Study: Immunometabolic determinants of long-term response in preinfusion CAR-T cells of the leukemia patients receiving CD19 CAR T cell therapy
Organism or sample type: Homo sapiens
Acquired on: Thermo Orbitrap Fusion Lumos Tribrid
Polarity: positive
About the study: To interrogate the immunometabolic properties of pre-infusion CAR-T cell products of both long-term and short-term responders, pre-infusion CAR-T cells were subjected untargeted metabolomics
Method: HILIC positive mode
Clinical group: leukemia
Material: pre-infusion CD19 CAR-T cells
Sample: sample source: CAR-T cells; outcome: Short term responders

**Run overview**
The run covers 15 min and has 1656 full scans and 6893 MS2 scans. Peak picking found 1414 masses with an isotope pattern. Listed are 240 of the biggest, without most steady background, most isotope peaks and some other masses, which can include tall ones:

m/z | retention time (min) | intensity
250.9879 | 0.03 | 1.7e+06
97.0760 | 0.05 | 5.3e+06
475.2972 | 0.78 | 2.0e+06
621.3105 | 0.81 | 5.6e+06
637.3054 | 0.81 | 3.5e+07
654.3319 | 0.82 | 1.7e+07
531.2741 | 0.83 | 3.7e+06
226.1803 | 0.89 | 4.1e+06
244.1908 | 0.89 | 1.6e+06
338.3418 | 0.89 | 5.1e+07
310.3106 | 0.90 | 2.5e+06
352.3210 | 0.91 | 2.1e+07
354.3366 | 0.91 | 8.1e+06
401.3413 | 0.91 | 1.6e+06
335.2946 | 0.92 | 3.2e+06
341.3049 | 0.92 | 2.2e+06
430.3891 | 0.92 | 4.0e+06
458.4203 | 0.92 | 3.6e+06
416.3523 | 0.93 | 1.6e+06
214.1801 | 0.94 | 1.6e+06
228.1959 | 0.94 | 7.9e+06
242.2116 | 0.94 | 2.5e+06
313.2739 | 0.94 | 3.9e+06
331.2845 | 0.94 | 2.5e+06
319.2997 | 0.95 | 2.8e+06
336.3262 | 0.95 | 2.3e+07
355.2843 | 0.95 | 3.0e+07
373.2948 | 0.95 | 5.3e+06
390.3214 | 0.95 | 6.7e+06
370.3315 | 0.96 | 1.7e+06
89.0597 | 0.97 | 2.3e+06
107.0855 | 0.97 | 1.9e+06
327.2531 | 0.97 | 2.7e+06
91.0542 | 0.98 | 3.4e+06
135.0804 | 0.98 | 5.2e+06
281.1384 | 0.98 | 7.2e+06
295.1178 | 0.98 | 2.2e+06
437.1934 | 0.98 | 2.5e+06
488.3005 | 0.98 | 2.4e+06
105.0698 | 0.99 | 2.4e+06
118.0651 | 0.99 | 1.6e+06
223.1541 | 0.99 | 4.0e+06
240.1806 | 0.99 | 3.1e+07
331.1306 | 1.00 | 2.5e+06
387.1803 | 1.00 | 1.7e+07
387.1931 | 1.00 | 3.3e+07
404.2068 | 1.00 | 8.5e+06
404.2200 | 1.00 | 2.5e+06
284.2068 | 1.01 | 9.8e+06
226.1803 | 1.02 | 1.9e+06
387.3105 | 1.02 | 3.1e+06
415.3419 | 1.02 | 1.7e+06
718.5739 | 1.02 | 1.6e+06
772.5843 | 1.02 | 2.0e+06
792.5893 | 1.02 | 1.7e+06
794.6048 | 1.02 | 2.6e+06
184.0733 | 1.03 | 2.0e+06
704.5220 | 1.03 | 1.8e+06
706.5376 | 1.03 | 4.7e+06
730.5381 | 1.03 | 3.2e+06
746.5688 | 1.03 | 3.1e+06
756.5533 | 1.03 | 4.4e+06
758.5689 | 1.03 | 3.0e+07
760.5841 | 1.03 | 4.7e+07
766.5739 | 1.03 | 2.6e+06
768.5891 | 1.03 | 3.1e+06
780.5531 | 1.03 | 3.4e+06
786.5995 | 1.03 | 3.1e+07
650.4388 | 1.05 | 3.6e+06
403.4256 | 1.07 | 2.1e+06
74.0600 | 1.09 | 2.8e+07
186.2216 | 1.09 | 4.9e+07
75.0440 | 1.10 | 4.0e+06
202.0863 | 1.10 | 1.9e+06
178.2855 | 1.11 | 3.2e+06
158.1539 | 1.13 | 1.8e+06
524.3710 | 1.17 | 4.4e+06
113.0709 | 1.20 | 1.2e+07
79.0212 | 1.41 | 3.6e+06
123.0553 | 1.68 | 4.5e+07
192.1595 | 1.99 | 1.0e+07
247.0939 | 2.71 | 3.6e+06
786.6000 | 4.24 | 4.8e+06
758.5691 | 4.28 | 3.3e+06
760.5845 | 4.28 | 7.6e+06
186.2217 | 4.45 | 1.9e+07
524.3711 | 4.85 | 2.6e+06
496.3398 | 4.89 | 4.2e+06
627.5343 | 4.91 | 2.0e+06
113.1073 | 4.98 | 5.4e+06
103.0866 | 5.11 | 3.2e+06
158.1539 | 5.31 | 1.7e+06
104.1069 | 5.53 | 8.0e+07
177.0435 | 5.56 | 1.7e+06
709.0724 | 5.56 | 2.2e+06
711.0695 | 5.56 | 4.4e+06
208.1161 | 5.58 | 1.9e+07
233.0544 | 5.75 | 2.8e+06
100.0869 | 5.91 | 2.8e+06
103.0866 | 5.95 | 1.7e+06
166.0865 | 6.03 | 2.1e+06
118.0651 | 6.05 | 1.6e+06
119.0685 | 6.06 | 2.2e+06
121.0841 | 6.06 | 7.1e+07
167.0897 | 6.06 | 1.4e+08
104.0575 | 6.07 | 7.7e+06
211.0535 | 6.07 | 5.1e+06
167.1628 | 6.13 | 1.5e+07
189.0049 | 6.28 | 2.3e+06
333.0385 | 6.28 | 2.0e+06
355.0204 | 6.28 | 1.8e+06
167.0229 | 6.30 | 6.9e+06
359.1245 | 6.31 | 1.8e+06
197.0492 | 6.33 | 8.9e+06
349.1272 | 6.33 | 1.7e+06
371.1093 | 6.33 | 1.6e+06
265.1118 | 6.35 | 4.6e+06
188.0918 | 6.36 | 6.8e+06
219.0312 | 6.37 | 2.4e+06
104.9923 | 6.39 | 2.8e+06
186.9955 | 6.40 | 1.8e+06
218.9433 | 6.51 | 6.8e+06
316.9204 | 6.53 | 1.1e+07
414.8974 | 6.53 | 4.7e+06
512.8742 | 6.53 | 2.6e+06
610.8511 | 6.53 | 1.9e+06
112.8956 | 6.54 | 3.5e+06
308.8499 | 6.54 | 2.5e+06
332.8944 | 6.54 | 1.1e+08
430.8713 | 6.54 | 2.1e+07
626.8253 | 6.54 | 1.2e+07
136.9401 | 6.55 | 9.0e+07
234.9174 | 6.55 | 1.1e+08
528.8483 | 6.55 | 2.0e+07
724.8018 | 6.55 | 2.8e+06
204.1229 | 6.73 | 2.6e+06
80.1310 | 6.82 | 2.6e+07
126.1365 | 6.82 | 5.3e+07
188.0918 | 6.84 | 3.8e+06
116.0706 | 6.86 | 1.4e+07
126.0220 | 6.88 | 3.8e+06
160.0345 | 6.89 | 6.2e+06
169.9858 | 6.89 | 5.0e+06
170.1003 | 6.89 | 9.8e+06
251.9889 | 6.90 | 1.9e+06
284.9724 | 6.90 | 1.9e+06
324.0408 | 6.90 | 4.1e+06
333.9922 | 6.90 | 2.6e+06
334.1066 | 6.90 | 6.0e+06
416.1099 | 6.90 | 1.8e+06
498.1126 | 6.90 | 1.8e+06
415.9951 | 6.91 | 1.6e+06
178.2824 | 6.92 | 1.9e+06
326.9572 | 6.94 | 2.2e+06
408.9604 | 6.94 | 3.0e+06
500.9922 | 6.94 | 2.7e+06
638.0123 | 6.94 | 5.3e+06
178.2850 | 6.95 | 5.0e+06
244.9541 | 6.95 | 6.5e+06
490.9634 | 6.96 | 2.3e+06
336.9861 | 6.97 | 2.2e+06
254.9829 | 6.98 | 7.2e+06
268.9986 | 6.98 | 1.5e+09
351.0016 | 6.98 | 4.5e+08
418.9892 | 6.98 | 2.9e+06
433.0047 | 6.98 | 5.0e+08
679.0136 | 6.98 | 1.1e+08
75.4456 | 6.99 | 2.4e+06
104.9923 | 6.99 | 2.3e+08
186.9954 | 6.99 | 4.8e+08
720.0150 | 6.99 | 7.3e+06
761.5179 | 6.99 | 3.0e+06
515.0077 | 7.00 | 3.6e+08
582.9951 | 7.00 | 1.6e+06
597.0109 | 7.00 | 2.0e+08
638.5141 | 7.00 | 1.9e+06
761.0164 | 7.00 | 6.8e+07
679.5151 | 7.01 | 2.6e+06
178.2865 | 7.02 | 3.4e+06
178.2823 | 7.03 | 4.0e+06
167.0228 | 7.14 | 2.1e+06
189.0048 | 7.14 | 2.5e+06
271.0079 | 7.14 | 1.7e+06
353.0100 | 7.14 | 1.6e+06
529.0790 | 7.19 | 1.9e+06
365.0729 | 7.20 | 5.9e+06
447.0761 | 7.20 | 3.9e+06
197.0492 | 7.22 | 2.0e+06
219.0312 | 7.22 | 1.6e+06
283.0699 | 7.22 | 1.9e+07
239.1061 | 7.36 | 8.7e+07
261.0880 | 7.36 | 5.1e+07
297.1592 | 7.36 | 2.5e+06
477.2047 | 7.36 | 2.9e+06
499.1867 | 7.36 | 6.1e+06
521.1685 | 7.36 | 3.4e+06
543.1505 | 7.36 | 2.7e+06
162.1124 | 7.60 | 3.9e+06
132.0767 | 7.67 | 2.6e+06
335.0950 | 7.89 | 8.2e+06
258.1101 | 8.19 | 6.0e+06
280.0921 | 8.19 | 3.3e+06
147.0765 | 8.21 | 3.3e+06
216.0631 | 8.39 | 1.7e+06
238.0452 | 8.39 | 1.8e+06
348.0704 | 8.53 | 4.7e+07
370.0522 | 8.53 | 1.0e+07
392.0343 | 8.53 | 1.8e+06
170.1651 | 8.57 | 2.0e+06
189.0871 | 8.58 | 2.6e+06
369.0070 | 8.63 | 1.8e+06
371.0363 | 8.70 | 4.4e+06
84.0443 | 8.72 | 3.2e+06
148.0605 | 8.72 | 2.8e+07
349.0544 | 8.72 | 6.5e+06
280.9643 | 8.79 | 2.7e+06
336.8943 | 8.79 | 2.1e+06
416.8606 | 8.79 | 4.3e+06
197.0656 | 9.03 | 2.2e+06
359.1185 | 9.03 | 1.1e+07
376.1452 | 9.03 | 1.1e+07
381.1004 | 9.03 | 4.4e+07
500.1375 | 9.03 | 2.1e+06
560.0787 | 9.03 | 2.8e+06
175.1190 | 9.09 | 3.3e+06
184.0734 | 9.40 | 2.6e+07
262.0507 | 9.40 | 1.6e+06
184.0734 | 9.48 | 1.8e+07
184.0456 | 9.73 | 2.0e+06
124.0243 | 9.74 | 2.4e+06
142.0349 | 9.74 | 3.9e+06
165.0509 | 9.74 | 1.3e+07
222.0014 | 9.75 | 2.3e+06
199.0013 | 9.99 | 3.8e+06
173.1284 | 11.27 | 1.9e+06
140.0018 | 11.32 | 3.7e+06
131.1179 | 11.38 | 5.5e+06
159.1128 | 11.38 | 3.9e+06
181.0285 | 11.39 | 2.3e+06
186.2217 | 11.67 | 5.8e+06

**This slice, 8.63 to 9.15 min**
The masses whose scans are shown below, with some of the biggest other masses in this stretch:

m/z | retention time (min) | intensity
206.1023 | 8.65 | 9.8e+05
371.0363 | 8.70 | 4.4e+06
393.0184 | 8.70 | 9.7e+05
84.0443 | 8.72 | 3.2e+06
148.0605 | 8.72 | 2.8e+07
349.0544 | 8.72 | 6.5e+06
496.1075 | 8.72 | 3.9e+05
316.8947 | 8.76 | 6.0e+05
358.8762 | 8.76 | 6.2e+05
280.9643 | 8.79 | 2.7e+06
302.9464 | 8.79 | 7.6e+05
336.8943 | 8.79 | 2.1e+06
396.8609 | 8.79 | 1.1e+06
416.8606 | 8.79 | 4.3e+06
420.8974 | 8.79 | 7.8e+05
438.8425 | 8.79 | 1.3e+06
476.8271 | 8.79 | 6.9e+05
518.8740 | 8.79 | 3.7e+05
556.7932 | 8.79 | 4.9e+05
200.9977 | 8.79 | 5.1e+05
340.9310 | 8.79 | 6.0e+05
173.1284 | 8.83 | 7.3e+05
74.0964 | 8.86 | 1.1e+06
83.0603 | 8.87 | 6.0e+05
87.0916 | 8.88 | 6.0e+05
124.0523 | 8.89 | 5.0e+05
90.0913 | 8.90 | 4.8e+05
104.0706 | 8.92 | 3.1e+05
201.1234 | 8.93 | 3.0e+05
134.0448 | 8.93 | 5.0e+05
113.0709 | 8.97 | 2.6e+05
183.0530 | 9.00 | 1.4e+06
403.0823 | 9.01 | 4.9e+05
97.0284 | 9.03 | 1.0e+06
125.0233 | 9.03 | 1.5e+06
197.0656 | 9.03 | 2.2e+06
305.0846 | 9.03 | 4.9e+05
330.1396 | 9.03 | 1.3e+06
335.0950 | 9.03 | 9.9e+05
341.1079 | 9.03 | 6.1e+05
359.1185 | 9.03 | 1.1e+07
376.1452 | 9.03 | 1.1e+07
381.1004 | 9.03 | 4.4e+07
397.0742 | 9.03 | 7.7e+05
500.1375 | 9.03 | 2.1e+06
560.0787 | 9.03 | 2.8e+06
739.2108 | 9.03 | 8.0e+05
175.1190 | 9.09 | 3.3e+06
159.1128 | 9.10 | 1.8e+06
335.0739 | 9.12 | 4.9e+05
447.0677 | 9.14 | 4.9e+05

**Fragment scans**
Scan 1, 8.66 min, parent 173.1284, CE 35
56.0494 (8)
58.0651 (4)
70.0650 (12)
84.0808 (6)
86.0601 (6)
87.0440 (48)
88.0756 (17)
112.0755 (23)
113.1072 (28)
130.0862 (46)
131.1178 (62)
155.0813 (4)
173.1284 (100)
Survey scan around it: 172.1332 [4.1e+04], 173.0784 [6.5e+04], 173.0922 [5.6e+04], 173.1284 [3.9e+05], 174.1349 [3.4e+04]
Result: Precursor loses C2H2O to 131.1178, C2H4O2 to 113.1072. Assigned product ions: 131.1178 C6H15N2O+, 130.0862 C6H12NO2+, 113.1072 C6H13N2+, 87.0440 C4H7O2+. [M+H]+ of C8H16N2O2; a weak lead is 1-[4-(2-hydroxyethyl)piperazin-1-yl]ethanone, CC(=O)N1CCN(CCO)CC1 or something close to it. Confidence 0.51.
Ranked candidates for C8H16N2O2 [M+H]+: 0.40 1-[4-(2-hydroxyethyl)piperazin-1-yl]ethanone, CC(=O)N1CCN(CCO)CC1; 0.11 2-piperazin-1-ylethyl acetate, CC(=O)OCCN1CCNCC1; 0.49 something else

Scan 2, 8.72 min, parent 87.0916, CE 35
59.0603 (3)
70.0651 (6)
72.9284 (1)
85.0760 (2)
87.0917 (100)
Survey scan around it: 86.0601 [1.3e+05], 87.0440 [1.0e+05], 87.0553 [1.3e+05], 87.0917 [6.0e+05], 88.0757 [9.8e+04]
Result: Precursor loses NH3 to 70.0651, C2H4 to 59.0603. Assigned ions: 70.0651 C4H8N+, 59.0603 C2H7N2+. Likely Piperazine, C1CNCCN1 (C4H10N2, [M+H]+). Confidence 0.80.
Ranked candidates for C4H10N2 [M+H]+: 0.80 Piperazine, C1CNCCN1; 0.20 something else

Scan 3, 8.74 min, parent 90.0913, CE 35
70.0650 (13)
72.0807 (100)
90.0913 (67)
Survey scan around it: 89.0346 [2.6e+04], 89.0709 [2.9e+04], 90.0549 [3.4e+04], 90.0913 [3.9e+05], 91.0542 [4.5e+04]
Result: Precursor loses H2O to 72.0807. [M+H]+ of C4H11NO; best candidate, uncertain: Dimethylethanolamine, CN(C)CCO. Confidence 0.67. Likely class: Organonitrogen compounds.
Ranked candidates for C4H11NO [M+H]+: 0.67 Dimethylethanolamine, CN(C)CCO; 0.33 something else

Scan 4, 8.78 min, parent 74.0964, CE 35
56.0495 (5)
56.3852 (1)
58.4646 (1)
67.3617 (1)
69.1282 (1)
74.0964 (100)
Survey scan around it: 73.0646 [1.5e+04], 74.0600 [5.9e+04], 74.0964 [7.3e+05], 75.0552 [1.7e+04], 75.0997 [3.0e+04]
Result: Ion formula C4H12N+; adduct and structure open. This scan alone may not settle the call.

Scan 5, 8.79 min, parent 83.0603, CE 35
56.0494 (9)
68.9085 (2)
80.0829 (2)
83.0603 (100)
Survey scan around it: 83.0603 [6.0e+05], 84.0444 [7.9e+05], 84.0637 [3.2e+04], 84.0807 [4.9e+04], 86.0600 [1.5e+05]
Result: Precursor loses HCN to 56.0494. Ion C4H7N2+, likely [M+H]+ of C4H6N2; structure open. Confidence 0.84.
Ranked candidates for C4H6N2 [M+H]+: 0.41 Fomepizole, Cc1cn[nH]c1; 0.12 1-Methylimidazole, Cn1ccnc1; 0.04 4-methylimidazole, Cc1cnc[nH]1; 0.43 something else

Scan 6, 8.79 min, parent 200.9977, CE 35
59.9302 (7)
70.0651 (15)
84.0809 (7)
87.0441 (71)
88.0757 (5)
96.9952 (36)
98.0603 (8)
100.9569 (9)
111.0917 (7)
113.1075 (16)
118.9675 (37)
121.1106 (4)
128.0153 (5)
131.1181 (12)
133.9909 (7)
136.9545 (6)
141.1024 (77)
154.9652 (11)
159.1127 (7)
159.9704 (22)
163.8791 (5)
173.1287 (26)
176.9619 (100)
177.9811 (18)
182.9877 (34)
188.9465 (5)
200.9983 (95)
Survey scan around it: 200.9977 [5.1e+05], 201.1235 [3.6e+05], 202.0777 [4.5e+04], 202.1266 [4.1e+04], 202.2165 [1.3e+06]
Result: Reads as inorganic or metal-containing ion. Confidence 0.80.

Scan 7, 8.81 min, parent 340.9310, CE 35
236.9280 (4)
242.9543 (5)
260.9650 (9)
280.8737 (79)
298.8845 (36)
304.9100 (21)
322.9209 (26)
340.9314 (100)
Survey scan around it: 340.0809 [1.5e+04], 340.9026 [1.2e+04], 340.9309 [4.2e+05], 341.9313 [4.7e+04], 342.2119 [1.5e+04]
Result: Reads as inorganic or metal-containing ion. Confidence 0.80.

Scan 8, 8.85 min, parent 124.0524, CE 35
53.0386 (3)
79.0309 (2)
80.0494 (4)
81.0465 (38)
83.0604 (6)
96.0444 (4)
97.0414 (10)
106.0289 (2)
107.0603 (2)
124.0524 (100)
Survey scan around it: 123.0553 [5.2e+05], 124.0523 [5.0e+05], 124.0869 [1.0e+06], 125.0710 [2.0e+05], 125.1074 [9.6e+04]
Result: Precursor loses HNCO to 81.0465. By mass alone: 96.0444 C5H6NO+, 80.0494 C5H6N+, 53.0386 C4H5+. No confident formula. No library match. The spectrum may be mixed.

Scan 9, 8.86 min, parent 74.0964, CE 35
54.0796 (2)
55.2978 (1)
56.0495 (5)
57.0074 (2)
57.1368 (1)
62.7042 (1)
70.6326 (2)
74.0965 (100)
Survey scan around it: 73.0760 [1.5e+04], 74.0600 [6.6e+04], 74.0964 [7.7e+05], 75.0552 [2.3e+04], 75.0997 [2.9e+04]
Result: Tentative composition C4H12N+. May be an in-source fragment.

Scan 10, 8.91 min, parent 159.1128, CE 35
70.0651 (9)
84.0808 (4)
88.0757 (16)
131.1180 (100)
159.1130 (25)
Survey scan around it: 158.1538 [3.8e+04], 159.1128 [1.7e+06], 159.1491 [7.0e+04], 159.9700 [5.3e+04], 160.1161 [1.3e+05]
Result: Precursor loses CO to 131.1180. Assigned ions: 131.1180 C6H15N2O+, 88.0757 C4H10NO+, 84.0808 C5H10N+, 70.0651 C4H8N+. Likely 4-(2-hydroxyethyl)piperazine-1-carbaldehyde, O=CN1CCN(CCO)CC1 (C7H14N2O2, [M+H]+). Confidence 0.74. Likely class: Diazinanes.
Ranked candidates for C7H14N2O2 [M+H]+: 0.74 4-(2-hydroxyethyl)piperazine-1-carbaldehyde, O=CN1CCN(CCO)CC1; 0.03 1-(2-hydroxyethyl)-3-methylpiperazin-2-one, CC1NCCN(CCO)C1=O; 0.23 something else

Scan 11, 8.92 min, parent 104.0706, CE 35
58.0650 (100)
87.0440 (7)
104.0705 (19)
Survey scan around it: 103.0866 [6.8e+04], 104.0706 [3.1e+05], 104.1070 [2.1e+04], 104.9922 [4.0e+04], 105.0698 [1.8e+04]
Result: Peaks explained: 87.0440 C4H7O2+, 58.0650 C3H8N+. Ion formula C4H10NO2+; adduct and structure open. Confidence 1.00. Likely class: Carboxylic acids and derivatives.
Ranked candidates for C4H9NO2 [M+H]+: 0.27 Dimethylglycine, CN(C)CC(=O)O; 0.05 2-aminobutyric acid, CCC(N)C(=O)O; 0.05 N-Ethylglycine, CCNCC(=O)O; 0.63 something else

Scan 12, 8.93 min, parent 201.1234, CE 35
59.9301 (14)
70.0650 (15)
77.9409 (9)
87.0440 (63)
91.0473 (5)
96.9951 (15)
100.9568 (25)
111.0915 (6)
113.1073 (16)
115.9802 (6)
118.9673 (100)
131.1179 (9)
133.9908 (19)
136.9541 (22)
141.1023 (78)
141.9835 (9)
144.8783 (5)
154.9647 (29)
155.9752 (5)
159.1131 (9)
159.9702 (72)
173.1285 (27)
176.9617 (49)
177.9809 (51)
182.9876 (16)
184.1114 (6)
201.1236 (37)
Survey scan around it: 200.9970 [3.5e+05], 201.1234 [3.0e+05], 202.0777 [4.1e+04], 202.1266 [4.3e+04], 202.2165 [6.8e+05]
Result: Precursor loses C2H4O2 to 141.1023. Fragments: 173.1285 C8H17N2O2+, 141.1023 C7H13N2O+, 113.1073 C6H13N2+, 87.0440 C4H7O2+. Tentative composition C9H17N2O3+. Much of the strong signal is not assigned to this ion. The spectrum may be mixed.

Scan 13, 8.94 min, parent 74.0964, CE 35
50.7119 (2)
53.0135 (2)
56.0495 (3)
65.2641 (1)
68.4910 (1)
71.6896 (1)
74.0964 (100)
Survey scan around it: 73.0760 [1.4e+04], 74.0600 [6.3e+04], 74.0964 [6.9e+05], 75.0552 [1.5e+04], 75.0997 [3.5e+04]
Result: Tentative composition C4H12N+. This scan alone may not settle the call.

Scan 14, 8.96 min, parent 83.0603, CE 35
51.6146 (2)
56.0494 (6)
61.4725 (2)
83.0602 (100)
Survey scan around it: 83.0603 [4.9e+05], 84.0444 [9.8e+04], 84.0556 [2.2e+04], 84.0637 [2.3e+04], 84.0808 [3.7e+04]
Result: Precursor loses HCN to 56.0494. Ion C4H7N2+, likely [M+H]+ of C4H6N2; structure open. This scan alone may not settle the call. Confidence 0.78.
Ranked candidates for C4H6N2 [M+H]+: 0.37 Fomepizole, Cc1cn[nH]c1; 0.13 1-Methylimidazole, Cn1ccnc1; 0.04 4-methylimidazole, Cc1cnc[nH]1; 0.46 something else

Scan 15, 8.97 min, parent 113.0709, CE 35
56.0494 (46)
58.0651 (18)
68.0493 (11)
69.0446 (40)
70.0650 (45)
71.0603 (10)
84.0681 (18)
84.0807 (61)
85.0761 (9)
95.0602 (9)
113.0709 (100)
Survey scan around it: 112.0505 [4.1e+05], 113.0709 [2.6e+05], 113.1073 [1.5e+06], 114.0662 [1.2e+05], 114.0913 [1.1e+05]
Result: Precursor loses HNCO to 70.0650. Peaks explained: 70.0650 C4H8N+, 56.0494 C3H6N+. Ion formula C5H9N2O+; adduct and structure open. Confidence 1.00. The spectrum may be mixed.

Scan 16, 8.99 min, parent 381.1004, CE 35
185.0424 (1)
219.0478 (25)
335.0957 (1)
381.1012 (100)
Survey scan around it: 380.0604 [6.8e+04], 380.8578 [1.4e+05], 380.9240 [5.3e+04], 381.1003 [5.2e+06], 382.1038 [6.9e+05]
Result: Precursor loses C6H10O5 to 219.0478. Fragments: 335.0957 C11H20NaO10+, 219.0478 C6H12NaO7+, 185.0424 C6H10NaO5+. [M+Na]+ of C12H22O12; a weak lead is Lactobionic acid, O=C(O)C(O)C(O)C(OC1OC(CO)C(O)C(O)C1O)C(O)CO or something close to it. Confidence 0.51.

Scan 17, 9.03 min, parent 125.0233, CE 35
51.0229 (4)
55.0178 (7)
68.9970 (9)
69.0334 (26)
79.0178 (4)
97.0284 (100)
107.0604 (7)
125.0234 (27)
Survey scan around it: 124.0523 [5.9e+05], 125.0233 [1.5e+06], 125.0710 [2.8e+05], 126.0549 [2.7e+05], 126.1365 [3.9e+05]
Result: Ion formula C6H5O3+; adduct and structure open. May be an in-source fragment. Confidence 1.00.

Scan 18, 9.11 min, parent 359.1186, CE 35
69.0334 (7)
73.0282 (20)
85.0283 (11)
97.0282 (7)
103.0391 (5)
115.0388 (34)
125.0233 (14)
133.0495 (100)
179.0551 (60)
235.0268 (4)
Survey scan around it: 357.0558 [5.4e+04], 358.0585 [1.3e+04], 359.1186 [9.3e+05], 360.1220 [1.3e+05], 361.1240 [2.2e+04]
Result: Elutes with scan 16, and the two masses fit one molecule, C12H22O12, as [M+Na]+ there and [M+H]+ here. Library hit: Lactobionic acid; C12H22O12; [M+H]+; OC1C(CO)OC(OC(C(O)CO)C(O)C(O)C(=O)O)C(O)C1O. Isomers are not excluded. (Lipids and lipid-like molecules / Fatty Acyls)

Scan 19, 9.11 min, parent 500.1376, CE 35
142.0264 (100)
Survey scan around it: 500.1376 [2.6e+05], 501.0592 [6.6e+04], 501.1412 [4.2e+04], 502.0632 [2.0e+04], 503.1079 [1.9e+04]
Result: Ranked ion formulas (unconfirmed): C25H26NO8S+ 0.29. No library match.

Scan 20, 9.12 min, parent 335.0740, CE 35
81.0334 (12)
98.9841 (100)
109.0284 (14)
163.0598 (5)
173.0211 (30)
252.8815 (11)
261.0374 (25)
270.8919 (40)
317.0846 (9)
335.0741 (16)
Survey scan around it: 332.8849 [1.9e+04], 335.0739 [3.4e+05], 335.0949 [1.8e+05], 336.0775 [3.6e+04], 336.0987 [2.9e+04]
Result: Fragments: 261.0374 C6H14O9P+, 173.0211 C3H10O6P+, 163.0598 C6H11O5+, 109.0284 C6H5O2+, 98.9841 H4O4P+, 81.0334 C5H5O+. Ion C9H20O11P+, likely [M+H]+ of C9H19O11P; structure open. Confidence 0.96. Likely class: Glycerophospholipids.
Ranked candidates for C9H19O11P [M+H]+: 0.39 Glycerylphosphoinositol, O=P(O)(OCC(O)CO)OC1C(O)C(O)C(O)C(O)C1O; 0.04 O=P(O)(OCC(O)CO)OC1OC(CO)C(O)C(O)C1O; 0.03 O=P(O)(OC(CO)CO)OC1C(O)C(O)C(O)C(O)C1O (in silico); 0.54 something else

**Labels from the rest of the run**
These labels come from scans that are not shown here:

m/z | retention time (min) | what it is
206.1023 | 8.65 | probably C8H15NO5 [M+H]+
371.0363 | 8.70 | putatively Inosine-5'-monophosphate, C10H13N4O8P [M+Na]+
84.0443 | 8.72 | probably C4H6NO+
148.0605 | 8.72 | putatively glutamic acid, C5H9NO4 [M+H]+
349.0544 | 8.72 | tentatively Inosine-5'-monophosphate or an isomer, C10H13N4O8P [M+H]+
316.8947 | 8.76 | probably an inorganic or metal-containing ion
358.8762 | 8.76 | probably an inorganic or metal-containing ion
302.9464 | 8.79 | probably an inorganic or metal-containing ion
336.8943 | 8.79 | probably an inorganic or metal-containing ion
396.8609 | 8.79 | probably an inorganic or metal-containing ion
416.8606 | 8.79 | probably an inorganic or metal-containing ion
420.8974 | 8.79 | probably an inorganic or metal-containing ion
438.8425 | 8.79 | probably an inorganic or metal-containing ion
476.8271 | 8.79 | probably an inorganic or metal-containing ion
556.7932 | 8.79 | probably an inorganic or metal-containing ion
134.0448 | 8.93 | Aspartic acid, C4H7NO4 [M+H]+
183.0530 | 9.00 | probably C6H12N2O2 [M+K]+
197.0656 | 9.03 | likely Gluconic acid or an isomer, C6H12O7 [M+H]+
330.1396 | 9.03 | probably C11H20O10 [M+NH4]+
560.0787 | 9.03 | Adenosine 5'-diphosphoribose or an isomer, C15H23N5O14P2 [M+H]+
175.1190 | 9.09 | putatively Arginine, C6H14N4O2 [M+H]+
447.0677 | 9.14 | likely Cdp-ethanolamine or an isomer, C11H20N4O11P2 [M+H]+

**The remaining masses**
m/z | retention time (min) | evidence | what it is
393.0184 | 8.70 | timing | probably [M+2Na-H]+ of the molecule that gives 371.0363 (putatively Inosine-5'-monophosphate)
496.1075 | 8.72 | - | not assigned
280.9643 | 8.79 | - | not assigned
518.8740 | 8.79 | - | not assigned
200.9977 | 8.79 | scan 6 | probably an inorganic or metal-containing ion
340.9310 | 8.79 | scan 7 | probably an inorganic or metal-containing ion
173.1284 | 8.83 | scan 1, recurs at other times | tentatively 1-[4-(2-hydroxyethyl)piperazin-1-yl]ethanone or an isomer, C8H16N2O2 [M+H]+ (perhaps background, or a peak's tail)
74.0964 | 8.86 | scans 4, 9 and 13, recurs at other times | probably C4H12N+ (perhaps background, or a peak's tail)
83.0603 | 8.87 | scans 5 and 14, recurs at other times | probably C4H6N2 [M+H]+ (perhaps background, or a peak's tail)
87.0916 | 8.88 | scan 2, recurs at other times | likely Piperazine, C4H10N2 [M+H]+ (perhaps background, or a peak's tail)
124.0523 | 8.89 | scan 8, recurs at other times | not assigned (perhaps background, or a peak's tail)
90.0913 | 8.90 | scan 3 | tentatively Dimethylethanolamine, C4H11NO [M+H]+
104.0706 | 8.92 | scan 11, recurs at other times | C4H10NO2+ (perhaps background, or a peak's tail)
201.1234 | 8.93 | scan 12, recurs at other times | tentatively C9H17N2O3+ (the spectrum may be mixed) (perhaps background, or a peak's tail)
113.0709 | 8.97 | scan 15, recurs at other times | C5H9N2O+ (the spectrum may be mixed) (perhaps background, or a peak's tail)
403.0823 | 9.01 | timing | probably [M+2Na-H]+ of the molecule that gives 359.1185 (putatively Lactobionic acid or an isomer)
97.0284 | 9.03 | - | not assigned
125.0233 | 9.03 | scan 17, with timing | C6H5O3+, probably an in-source fragment of the molecule that gives 359.1185 (putatively Lactobionic acid or an isomer)
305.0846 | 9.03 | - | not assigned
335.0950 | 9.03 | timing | probably [M+Na]+ of the molecule that gives 330.1396 (C11H20O10)
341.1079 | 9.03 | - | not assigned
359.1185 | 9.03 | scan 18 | putatively Lactobionic acid or an isomer, C12H22O12 [M+H]+
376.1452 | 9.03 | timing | probably [M+NH4]+ of the molecule that gives 359.1185 (putatively Lactobionic acid or an isomer)
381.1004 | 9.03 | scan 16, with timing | probably [M+Na]+ of the molecule that gives 359.1185 (putatively Lactobionic acid or an isomer)
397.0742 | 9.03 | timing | probably [M+K]+ of the molecule that gives 359.1185 (putatively Lactobionic acid or an isomer)
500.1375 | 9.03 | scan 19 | not assigned
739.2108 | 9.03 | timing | probably [2M+Na]+ of the molecule that gives 359.1185 (putatively Lactobionic acid or an isomer)
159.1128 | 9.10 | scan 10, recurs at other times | likely 4-(2-hydroxyethyl)piperazine-1-carbaldehyde, C7H14N2O2 [M+H]+, usually a lab contaminant (perhaps background, or a peak's tail)
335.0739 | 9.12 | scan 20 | probably C9H19O11P [M+H]+

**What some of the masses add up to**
- At 8.70 min, 2 masses probably come from one molecule, putatively Inosine-5'-monophosphate (C10H13N4O8P): 371.0363 [M+Na]+ and 393.0184 [M+2Na-H]+.
- At 9.03 min, 7 masses probably come from one molecule, putatively Lactobionic acid or an isomer (C12H22O12): 359.1185 [M+H]+, 381.1004 [M+Na]+, 376.1452 [M+NH4]+, 397.0742 [M+K]+, 403.0823 [M+2Na-H]+, 739.2108 [2M+Na]+ and 125.0233 fragment.
- At 9.03 min, 2 masses probably come from one molecule, C11H20O10: 330.1396 [M+NH4]+ and 335.0950 [M+Na]+.